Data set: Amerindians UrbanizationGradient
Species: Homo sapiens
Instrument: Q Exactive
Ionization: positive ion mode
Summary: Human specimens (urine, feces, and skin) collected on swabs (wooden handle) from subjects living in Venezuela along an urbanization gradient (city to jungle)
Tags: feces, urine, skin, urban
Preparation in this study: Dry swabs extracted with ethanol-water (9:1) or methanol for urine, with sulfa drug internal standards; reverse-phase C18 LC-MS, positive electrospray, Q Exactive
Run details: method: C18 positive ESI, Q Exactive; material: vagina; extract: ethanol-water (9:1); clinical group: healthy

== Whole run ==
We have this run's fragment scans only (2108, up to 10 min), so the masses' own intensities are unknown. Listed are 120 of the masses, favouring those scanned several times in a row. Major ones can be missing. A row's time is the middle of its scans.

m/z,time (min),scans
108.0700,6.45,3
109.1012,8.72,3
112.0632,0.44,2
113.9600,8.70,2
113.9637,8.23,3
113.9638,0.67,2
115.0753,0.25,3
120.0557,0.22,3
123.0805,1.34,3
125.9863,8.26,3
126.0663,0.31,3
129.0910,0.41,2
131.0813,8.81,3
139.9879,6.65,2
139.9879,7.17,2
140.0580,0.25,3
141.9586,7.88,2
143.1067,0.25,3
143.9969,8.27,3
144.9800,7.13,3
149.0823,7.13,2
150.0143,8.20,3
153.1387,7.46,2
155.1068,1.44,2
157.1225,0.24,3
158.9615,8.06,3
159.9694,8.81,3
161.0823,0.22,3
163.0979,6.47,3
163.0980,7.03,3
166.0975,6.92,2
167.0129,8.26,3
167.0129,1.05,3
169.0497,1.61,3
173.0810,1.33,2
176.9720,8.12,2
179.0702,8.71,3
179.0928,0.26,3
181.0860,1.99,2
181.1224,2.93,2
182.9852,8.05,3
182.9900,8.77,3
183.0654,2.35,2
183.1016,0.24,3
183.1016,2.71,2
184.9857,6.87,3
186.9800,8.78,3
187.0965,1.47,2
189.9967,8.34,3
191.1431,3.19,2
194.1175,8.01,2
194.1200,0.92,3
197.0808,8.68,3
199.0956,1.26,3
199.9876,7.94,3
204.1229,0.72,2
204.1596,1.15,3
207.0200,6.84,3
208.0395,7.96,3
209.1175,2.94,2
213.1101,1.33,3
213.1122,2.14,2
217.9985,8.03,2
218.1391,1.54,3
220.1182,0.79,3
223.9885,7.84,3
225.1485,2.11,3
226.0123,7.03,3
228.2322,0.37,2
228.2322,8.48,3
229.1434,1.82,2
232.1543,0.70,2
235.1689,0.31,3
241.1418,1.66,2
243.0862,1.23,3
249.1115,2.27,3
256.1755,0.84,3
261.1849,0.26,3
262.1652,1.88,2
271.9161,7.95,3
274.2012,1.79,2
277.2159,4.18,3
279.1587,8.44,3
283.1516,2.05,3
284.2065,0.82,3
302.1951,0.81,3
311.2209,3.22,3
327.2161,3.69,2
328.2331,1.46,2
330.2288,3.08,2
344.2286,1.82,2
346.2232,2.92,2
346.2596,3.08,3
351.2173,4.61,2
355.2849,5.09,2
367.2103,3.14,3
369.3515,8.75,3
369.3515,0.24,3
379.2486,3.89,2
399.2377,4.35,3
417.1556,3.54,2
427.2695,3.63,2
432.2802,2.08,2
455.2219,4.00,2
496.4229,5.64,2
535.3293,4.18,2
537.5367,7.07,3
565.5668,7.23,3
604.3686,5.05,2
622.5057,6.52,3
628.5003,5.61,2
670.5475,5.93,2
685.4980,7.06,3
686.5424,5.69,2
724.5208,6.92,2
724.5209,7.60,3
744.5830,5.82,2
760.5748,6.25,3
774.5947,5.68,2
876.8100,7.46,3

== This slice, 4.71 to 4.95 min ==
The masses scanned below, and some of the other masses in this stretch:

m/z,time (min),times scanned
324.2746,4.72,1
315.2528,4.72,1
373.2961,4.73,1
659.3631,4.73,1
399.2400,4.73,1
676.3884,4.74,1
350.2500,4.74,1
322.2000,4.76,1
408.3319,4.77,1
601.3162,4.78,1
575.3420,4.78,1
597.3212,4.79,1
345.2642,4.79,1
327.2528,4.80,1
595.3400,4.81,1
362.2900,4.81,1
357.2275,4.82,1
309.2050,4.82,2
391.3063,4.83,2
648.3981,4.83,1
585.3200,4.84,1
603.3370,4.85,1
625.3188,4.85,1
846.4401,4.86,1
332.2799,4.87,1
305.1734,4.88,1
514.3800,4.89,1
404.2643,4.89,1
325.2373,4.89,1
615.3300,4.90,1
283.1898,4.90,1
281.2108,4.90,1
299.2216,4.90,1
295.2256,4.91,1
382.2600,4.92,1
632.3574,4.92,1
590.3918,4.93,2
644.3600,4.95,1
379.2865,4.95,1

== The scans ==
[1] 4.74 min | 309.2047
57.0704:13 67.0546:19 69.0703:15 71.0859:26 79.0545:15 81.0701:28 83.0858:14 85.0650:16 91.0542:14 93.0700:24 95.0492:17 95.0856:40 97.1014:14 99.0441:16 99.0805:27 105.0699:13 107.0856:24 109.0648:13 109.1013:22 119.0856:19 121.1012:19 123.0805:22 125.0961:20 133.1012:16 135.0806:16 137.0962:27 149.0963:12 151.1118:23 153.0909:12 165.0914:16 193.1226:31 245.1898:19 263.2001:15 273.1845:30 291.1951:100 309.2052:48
Tentatively the lipid FA 18:4;O2 (C18H28O4, [M+H]+). Estimated probability 0.58.
Peak assignments:
57.0704 = C4H9+
67.0546 = C5H7+
69.0703 = C5H9+
71.0859 = C5H11+
79.0545 = C6H7+
81.0701 = C6H9+
83.0858 = C6H11+
85.0650 = C5H9O+
91.0542 = C7H7+
93.0700 = C7H9+
95.0492 = C6H7O+
95.0856 = C7H11+
97.1014 = C7H13+
99.0441 = C5H7O2+
99.0805 = C6H11O+
105.0699 = C8H9+
107.0856 = C8H11+
109.0648 = C7H9O+
109.1013 = C8H13+
119.0856 = C9H11+
135.0806 = C9H11O+
137.0962 = C9H13O+
149.0963 = C10H13O+
151.1118 = C10H15O+
153.0909 = C9H13O2+
165.0914 = C10H13O2+
193.1226 = C12H17O2+
245.1898 = C17H25O+ (CH2O2 + H2O lost)
263.2001 = C17H27O2+ (CH2O2 lost)
273.1845 = C18H25O2+ (2 H2O lost)
291.1951 = C18H27O3+ (H2O lost)
309.2052 = C18H29O4+ precursor

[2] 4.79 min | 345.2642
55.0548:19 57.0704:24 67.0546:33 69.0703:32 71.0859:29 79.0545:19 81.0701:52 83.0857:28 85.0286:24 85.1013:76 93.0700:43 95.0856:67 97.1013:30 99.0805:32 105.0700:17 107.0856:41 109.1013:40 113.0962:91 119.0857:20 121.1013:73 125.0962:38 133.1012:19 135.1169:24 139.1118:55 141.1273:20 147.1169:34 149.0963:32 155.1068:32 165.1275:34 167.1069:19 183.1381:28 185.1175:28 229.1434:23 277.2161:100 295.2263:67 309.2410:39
Tentatively the lipid FA 18:1;O3 methyl ester (C19H36O5, [M+H]+). Estimated probability 0.53.
Peak assignments:
55.0548 = C4H7+
57.0704 = C4H9+
67.0546 = C5H7+
69.0703 = C5H9+
71.0859 = C5H11+
79.0545 = C6H7+
81.0701 = C6H9+
83.0857 = C6H11+
85.0286 = C4H5O2+
85.1013 = C6H13+
93.0700 = C7H9+
95.0856 = C7H11+
97.1013 = C7H13+
99.0805 = C6H11O+
105.0700 = C8H9+
107.0856 = C8H11+
109.1013 = C8H13+
113.0962 = C7H13O+
119.0857 = C9H11+
135.1169 = C10H15+
139.1118 = C9H15O+
141.1273 = C9H17O+
147.1169 = C11H15+
149.0963 = C10H13O+
155.1068 = C9H15O2+
165.1275 = C11H17O+
167.1069 = C10H15O2+
183.1381 = C11H19O2+
185.1175 = C10H17O3+
229.1434 = C12H21O4+
277.2161 = C18H29O2+
295.2263 = C18H31O3+

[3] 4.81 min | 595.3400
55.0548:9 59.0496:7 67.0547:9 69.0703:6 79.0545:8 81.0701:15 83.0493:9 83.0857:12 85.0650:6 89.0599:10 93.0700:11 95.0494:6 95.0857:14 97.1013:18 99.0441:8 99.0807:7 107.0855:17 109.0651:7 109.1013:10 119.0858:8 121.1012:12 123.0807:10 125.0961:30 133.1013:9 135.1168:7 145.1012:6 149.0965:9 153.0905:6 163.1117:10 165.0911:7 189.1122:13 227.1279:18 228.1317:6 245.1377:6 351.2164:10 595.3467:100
Low-mass fragments fit 149.0965 C10H13O+, 145.1012 C11H13+, 135.1168 C10H15+, 119.0858 C9H11+, 109.1013 C8H13+, 109.0651 C7H9O+, 107.0855 C8H11+, 99.0807 C6H11O+, 99.0441 C5H7O2+, 97.1013 C7H13+, 95.0857 C7H11+, 95.0494 C6H7O+, 93.0700 C7H9+, 89.0599 C4H9O2+, 85.0650 C5H9O+, 83.0857 C6H11+, 83.0493 C5H7O+, 81.0701 C6H9+, 79.0545 C6H7+, 69.0703 C5H9+, 67.0547 C5H7+, 59.0496 C3H7O+, 55.0548 C4H7+. Ranked ion formulas (unconfirmed): C32H52O8P+, score 0.40.

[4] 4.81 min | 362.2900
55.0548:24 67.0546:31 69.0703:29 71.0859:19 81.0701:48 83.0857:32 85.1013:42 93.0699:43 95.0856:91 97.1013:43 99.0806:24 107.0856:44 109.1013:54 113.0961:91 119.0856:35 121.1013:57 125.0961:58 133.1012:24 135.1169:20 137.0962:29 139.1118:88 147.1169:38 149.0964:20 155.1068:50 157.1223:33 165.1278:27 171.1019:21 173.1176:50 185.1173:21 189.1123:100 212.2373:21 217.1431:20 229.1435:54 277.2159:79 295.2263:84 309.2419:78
Comes out with scan 2, and the two masses fit one molecule, C19H36O5, as [M+H]+ there and [M+NH4]+ here. That would make the ion C19H40NO5+.
Peak assignments:
55.0548 = C4H7+
67.0546 = C5H7+
69.0703 = C5H9+
71.0859 = C5H11+
81.0701 = C6H9+
83.0857 = C6H11+
85.1013 = C6H13+
93.0699 = C7H9+
95.0856 = C7H11+
97.1013 = C7H13+
99.0806 = C6H11O+
107.0856 = C8H11+
109.1013 = C8H13+
113.0961 = C7H13O+
119.0856 = C9H11+
135.1169 = C10H15+
137.0962 = C9H13O+
139.1118 = C9H15O+
147.1169 = C11H15+
149.0964 = C10H13O+
155.1068 = C9H15O2+
157.1223 = C9H17O2+
165.1278 = C11H17O+
171.1019 = C9H15O3+
173.1176 = C9H17O3+
185.1173 = C10H17O3+
189.1123 = C9H17O4+
212.2373 = C14H30N+
217.1431 = C11H21O4+
277.2159 = C18H29O2+
295.2263 = C18H31O3+
309.2419 = C19H33O3+ (2 H2O + NH3 lost)

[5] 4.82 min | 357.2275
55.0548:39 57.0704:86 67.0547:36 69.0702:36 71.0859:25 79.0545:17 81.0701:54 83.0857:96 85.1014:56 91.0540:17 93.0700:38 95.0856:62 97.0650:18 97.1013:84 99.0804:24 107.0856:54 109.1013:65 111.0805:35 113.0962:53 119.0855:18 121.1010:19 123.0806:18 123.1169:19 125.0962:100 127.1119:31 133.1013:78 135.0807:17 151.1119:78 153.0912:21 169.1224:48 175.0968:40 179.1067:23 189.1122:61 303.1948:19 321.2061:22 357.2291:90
Tentative composition C19H33O6+. This ion alone may not settle the call. Estimated probability 0.77.
Peak assignments:
55.0548 = C4H7+
57.0704 = C4H9+
67.0547 = C5H7+
69.0702 = C5H9+
71.0859 = C5H11+
79.0545 = C6H7+
81.0701 = C6H9+
83.0857 = C6H11+
85.1014 = C6H13+
91.0540 = C7H7+
93.0700 = C7H9+
95.0856 = C7H11+
97.0650 = C6H9O+
97.1013 = C7H13+
99.0804 = C6H11O+
107.0856 = C8H11+
109.1013 = C8H13+
111.0805 = C7H11O+
113.0962 = C7H13O+
119.0855 = C9H11+
123.1169 = C9H15+
127.1119 = C8H15O+
135.0807 = C9H11O+
151.1119 = C10H15O+
153.0912 = C9H13O2+
169.1224 = C10H17O2+
175.0968 = C8H15O4+
179.1067 = C11H15O2+
189.1122 = C9H17O4+
303.1948 = C19H27O3+ (3 H2O lost)
321.2061 = C19H29O4+ (2 H2O lost)
357.2291 = C19H33O6+ precursor

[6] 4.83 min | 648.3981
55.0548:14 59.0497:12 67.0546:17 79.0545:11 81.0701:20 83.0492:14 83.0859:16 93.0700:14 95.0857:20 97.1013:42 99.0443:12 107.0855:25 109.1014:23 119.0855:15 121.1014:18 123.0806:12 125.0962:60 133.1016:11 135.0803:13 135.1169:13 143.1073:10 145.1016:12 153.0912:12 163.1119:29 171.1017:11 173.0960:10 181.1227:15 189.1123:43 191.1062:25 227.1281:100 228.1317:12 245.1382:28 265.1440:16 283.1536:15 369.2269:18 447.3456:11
Likely formula C32H54O12 ([M+NH4]+, ion C32H58NO12+). Estimated probability 0.89.
Peak assignments:
55.0548 = C4H7+
59.0497 = C3H7O+
67.0546 = C5H7+
79.0545 = C6H7+
81.0701 = C6H9+
83.0492 = C5H7O+
83.0859 = C6H11+
93.0700 = C7H9+
95.0857 = C7H11+
97.1013 = C7H13+
99.0443 = C5H7O2+
107.0855 = C8H11+
109.1014 = C8H13+
119.0855 = C9H11+
135.0803 = C9H11O+
135.1169 = C10H15+
143.1073 = C8H15O2+
145.1016 = C11H13+
153.0912 = C9H13O2+
163.1119 = C11H15O+
171.1017 = C9H15O3+
173.0960 = C12H13O+
181.1227 = C11H17O2+
189.1123 = C9H17O4+
191.1062 = C12H15O2+
227.1281 = C12H19O4+
245.1382 = C12H21O5+
265.1440 = C15H21O4+
283.1536 = C15H23O5+
369.2269 = C20H33O6+
447.3456 = C28H47O4+

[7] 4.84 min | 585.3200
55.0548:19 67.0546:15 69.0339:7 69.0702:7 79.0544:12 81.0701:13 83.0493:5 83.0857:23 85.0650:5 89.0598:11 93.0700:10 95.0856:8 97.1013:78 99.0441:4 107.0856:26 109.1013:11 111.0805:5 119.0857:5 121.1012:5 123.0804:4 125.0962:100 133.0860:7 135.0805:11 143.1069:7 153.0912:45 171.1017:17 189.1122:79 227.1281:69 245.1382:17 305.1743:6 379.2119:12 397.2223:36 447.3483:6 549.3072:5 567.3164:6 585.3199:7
Ranked ion formulas (unconfirmed): C30H50O9P+, score 0.51; C37H45O6+, score 0.42. Under C30H50O9P+: assigned product ions: 447.3483 C28H47O4+, 379.2119 C21H31O6+, 305.1743 C18H25O4+, 245.1382 C12H21O5+, 227.1281 C12H19O4+, 189.1122 C9H17O4+, 171.1017 C9H15O3+, 153.0912 C9H13O2+, 143.1069 C8H15O2+, 135.0805 C9H11O+, 119.0857 C9H11+, 111.0805 C7H11O+, 109.1013 C8H13+, 107.0856 C8H11+, 97.1013 C7H13+, 95.0856 C7H11+, 93.0700 C7H9+, 89.0598 C4H9O2+, 85.0650 C5H9O+, 83.0857 C6H11+, 83.0493 C5H7O+, 81.0701 C6H9+, 79.0544 C6H7+, 69.0702 C5H9+, 69.0339 C4H5O+, 67.0546 C5H7+, 55.0548 C4H7+.

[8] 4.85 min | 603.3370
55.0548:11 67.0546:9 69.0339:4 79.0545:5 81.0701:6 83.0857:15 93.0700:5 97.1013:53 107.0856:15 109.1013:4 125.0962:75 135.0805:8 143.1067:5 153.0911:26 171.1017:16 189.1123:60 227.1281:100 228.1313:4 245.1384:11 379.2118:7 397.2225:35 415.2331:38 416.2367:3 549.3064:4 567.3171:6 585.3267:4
Tentative composition C30H51O12+.
Peak assignments:
55.0548 = C4H7+
67.0546 = C5H7+
69.0339 = C4H5O+
79.0545 = C6H7+
81.0701 = C6H9+
83.0857 = C6H11+
93.0700 = C7H9+
97.1013 = C7H13+
107.0856 = C8H11+
109.1013 = C8H13+
135.0805 = C9H11O+
143.1067 = C8H15O2+
153.0911 = C9H13O2+
171.1017 = C9H15O3+
189.1123 = C9H17O4+
227.1281 = C12H19O4+
245.1384 = C12H21O5+
379.2118 = C21H31O6+
397.2225 = C21H33O7+
415.2331 = C21H35O8+
567.3171 = C30H47O10+ (2 H2O lost)
585.3267 = C30H49O11+ (H2O lost)

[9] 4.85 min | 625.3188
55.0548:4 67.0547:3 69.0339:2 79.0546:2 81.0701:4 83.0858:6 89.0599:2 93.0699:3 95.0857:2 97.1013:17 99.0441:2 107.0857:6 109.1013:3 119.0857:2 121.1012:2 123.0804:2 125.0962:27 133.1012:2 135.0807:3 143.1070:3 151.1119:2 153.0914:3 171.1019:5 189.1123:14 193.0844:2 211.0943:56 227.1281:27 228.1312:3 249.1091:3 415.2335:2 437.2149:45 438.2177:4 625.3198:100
Tentative composition C30H50NaO12+.
Peak assignments:
55.0548 = C4H7+
67.0547 = C5H7+
81.0701 = C6H9+
83.0858 = C6H11+
93.0699 = C7H9+
95.0857 = C7H11+
97.1013 = C7H13+
107.0857 = C8H11+
109.1013 = C8H13+
135.0807 = C9H11O+
143.1070 = C8H15O2+
153.0914 = C9H13O2+
171.1019 = C9H15O3+
189.1123 = C9H17O4+
211.0943 = C9H16NaO4+
227.1281 = C12H19O4+
249.1091 = C12H18NaO4+
437.2149 = C21H34NaO8+
625.3198 = C30H50NaO12+ precursor

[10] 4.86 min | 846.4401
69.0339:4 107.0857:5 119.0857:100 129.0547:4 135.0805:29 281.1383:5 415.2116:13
Low-mass fragments fit 135.0805 C9H11O+, 119.0857 C9H11+.

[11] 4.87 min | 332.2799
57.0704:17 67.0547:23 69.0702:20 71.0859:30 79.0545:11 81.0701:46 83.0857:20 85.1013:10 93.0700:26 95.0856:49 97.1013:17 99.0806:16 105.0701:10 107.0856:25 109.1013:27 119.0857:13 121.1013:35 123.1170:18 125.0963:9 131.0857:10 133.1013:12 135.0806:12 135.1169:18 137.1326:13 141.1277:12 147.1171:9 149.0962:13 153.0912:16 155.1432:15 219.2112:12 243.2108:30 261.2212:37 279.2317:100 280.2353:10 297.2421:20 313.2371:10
Likely formula C18H34O4 ([M+NH4]+, ion C18H38NO4+). Estimated probability 0.93.
Peak assignments:
57.0704 = C4H9+
67.0547 = C5H7+
69.0702 = C5H9+
71.0859 = C5H11+
79.0545 = C6H7+
81.0701 = C6H9+
83.0857 = C6H11+
85.1013 = C6H13+
93.0700 = C7H9+
95.0856 = C7H11+
97.1013 = C7H13+
99.0806 = C6H11O+
105.0701 = C8H9+
107.0856 = C8H11+
109.1013 = C8H13+
119.0857 = C9H11+
123.1170 = C9H15+
131.0857 = C10H11+
135.0806 = C9H11O+
135.1169 = C10H15+
137.1326 = C10H17+
141.1277 = C9H17O+
147.1171 = C11H15+
149.0962 = C10H13O+
153.0912 = C9H13O2+
155.1432 = C10H19O+
219.2112 = C16H27+
243.2108 = C18H27+
261.2212 = C18H29O+
279.2317 = C18H31O2+ (2 H2O + NH3 lost)
297.2421 = C18H33O3+ (H2O + NH3 lost)

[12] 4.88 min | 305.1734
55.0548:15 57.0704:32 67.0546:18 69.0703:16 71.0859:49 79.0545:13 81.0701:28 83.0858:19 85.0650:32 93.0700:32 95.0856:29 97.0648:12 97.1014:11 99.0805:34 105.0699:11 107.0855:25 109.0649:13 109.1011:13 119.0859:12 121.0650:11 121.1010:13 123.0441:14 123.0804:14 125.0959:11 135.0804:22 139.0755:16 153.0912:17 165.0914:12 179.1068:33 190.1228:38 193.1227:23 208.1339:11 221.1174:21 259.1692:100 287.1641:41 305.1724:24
Composition C16H26NaO4+; not identified further. This ion alone may not settle the call. Estimated probability 0.94.
Peak assignments:
55.0548 = C4H7+
57.0704 = C4H9+
67.0546 = C5H7+
69.0703 = C5H9+
71.0859 = C5H11+
79.0545 = C6H7+
81.0701 = C6H9+
83.0858 = C6H11+
85.0650 = C5H9O+
93.0700 = C7H9+
95.0856 = C7H11+
97.0648 = C6H9O+
97.1014 = C7H13+
99.0805 = C6H11O+
105.0699 = C8H9+
107.0855 = C8H11+
109.0649 = C7H9O+
109.1011 = C8H13+
119.0859 = C9H11+
121.0650 = C8H9O+
123.0441 = C7H7O2+
135.0804 = C9H11O+
139.0755 = C8H11O2+
153.0912 = C9H13O2+
165.0914 = C10H13O2+
179.1068 = C11H15O2+
193.1227 = C12H17O2+
221.1174 = C13H17O3+
305.1724 = C16H26NaO4+ precursor

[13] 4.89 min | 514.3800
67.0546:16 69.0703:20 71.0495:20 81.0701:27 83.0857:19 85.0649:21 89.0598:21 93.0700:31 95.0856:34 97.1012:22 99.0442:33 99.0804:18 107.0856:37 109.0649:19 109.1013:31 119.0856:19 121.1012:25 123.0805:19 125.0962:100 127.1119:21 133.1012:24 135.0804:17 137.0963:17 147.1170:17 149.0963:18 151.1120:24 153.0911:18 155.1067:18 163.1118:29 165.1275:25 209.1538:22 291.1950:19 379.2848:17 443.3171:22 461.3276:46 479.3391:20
Low-mass fragments fit 165.1275 C11H17O+, 163.1118 C11H15O+, 151.1120 C10H15O+, 149.0963 C10H13O+, 147.1170 C11H15+, 137.0963 C9H13O+, 127.1119 C8H15O+, 119.0856 C9H11+, 109.1013 C8H13+, 109.0649 C7H9O+, 107.0856 C8H11+, 99.0804 C6H11O+, 99.0442 C5H7O2+, 97.1012 C7H13+, 95.0856 C7H11+, 93.0700 C7H9+, 89.0598 C4H9O2+, 85.0649 C5H9O+, 83.0857 C6H11+, 81.0701 C6H9+, 71.0495 C4H7O+, 69.0703 C5H9+, 67.0546 C5H7+.

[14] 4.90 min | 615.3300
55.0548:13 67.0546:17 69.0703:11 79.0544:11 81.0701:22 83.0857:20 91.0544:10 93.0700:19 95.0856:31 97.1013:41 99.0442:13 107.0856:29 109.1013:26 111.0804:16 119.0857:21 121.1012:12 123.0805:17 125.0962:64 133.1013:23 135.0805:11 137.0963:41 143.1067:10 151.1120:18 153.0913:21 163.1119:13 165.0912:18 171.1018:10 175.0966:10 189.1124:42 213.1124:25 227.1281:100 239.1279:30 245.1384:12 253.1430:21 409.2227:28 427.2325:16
Low-mass fragments fit 171.1018 C9H15O3+, 163.1119 C11H15O+, 151.1120 C10H15O+, 143.1067 C8H15O2+, 137.0963 C9H13O+, 135.0805 C9H11O+, 119.0857 C9H11+, 111.0804 C7H11O+, 109.1013 C8H13+, 107.0856 C8H11+, 99.0442 C5H7O2+, 97.1013 C7H13+, 95.0856 C7H11+, 93.0700 C7H9+, 91.0544 C7H7+, 83.0857 C6H11+, 81.0701 C6H9+, 79.0544 C6H7+, 69.0703 C5H9+, 67.0546 C5H7+, 55.0548 C4H7+. Ranked ion formulas (unconfirmed): C38H47O7+, score 0.13.

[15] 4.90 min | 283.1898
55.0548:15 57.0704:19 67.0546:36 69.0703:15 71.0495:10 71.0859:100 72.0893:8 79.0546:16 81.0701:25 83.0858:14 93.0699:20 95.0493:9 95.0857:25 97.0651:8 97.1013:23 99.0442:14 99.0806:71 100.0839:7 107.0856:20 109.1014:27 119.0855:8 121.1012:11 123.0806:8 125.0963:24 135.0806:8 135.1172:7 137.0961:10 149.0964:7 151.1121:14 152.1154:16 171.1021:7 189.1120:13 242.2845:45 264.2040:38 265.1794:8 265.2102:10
Tentatively the lipid FA 16:3;O2 (C16H26O4, [M+H]+). Estimated probability 0.53.
Peak assignments:
55.0548 = C4H7+
57.0704 = C4H9+
67.0546 = C5H7+
69.0703 = C5H9+
71.0495 = C4H7O+
71.0859 = C5H11+
79.0546 = C6H7+
81.0701 = C6H9+
83.0858 = C6H11+
93.0699 = C7H9+
95.0493 = C6H7O+
95.0857 = C7H11+
97.0651 = C6H9O+
97.1013 = C7H13+
99.0442 = C5H7O2+
99.0806 = C6H11O+
107.0856 = C8H11+
109.1014 = C8H13+
119.0855 = C9H11+
135.0806 = C9H11O+
135.1172 = C10H15+
137.0961 = C9H13O+
149.0964 = C10H13O+
151.1121 = C10H15O+
171.1021 = C9H15O3+
189.1120 = C9H17O4+ (C7H10 lost)
265.1794 = C16H25O3+ (H2O lost)

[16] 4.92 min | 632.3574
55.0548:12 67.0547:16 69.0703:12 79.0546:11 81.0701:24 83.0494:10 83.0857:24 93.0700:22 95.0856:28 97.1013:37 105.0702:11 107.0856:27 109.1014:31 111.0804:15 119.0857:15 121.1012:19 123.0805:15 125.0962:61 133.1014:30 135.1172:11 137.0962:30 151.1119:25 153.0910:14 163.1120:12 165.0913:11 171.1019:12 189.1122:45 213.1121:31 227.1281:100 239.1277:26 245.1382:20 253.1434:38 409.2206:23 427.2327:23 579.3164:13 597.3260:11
Low-mass fragments fit 171.1019 C9H15O3+, 163.1120 C11H15O+, 151.1119 C10H15O+, 137.0962 C9H13O+, 135.1172 C10H15+, 119.0857 C9H11+, 109.1014 C8H13+, 107.0856 C8H11+, 105.0702 C8H9+, 97.1013 C7H13+, 95.0856 C7H11+, 93.0700 C7H9+, 83.0857 C6H11+, 83.0494 C5H7O+, 81.0701 C6H9+, 79.0546 C6H7+, 69.0703 C5H9+, 67.0547 C5H7+, 55.0548 C4H7+. Ranked ion formulas (unconfirmed): C38H50NO7+, score 0.38.

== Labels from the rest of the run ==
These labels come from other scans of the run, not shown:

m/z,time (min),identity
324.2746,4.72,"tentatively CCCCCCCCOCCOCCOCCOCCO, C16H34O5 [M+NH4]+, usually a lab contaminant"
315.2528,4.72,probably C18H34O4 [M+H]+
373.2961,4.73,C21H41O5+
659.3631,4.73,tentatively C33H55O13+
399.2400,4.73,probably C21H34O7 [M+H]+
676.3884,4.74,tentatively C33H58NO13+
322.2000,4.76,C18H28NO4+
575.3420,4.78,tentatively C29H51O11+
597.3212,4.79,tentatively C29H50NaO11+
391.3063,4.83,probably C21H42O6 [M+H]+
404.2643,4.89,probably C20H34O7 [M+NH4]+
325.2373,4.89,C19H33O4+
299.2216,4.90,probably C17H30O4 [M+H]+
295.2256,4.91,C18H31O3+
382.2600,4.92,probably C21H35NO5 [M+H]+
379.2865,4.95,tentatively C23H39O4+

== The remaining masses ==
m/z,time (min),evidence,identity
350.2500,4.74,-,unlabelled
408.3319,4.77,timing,probably [M+NH4]+ of the molecule that gives 391.3063 (C21H42O6)
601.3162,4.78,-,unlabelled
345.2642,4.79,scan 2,"tentatively FA 18:1;O3 methyl ester, C19H36O5 [M+H]+"
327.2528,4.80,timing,probably [M+H-H2O]+ of the molecule that gives 345.2642 (tentatively FA 18:1;O3 methyl ester)
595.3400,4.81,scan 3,unlabelled
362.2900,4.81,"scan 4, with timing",probably [M+NH4]+ of the molecule that gives 345.2642 (tentatively FA 18:1;O3 methyl ester)
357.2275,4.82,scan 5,tentatively C19H33O6+
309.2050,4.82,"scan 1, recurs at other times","tentatively FA 18:4;O2, C18H28O4 [M+H]+ (perhaps background, or a peak's tail)"
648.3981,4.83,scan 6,probably C32H54O12 [M+NH4]+
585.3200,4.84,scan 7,unlabelled
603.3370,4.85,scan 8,tentatively C30H51O12+
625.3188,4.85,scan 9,tentatively C30H50NaO12+
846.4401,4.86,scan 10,unlabelled
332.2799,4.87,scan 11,probably C18H34O4 [M+NH4]+
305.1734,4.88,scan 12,probably C16H26NaO4+
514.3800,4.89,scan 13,unlabelled
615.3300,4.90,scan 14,unlabelled
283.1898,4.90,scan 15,"tentatively FA 16:3;O2, C16H26O4 [M+H]+"
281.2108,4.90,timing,probably [M+H-H2O]+ of the molecule that gives 299.2216 (C17H30O4)
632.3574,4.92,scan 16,unlabelled
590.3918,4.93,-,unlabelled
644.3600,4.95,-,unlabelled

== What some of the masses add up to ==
- At 4.79 min, 3 masses probably come from one molecule, tentatively FA 18:1;O3 methyl ester (C19H36O5): 345.2642 [M+H]+, 362.2900 [M+NH4]+ and 327.2528 [M+H-H2O]+.
- At 4.83 min, 2 masses probably come from one molecule, C21H42O6: 391.3063 [M+H]+ and 408.3319 [M+NH4]+.
- At 4.90 min, 2 masses probably come from one molecule, C17H30O4: 299.2216 [M+H]+ and 281.2108 [M+H-H2O]+.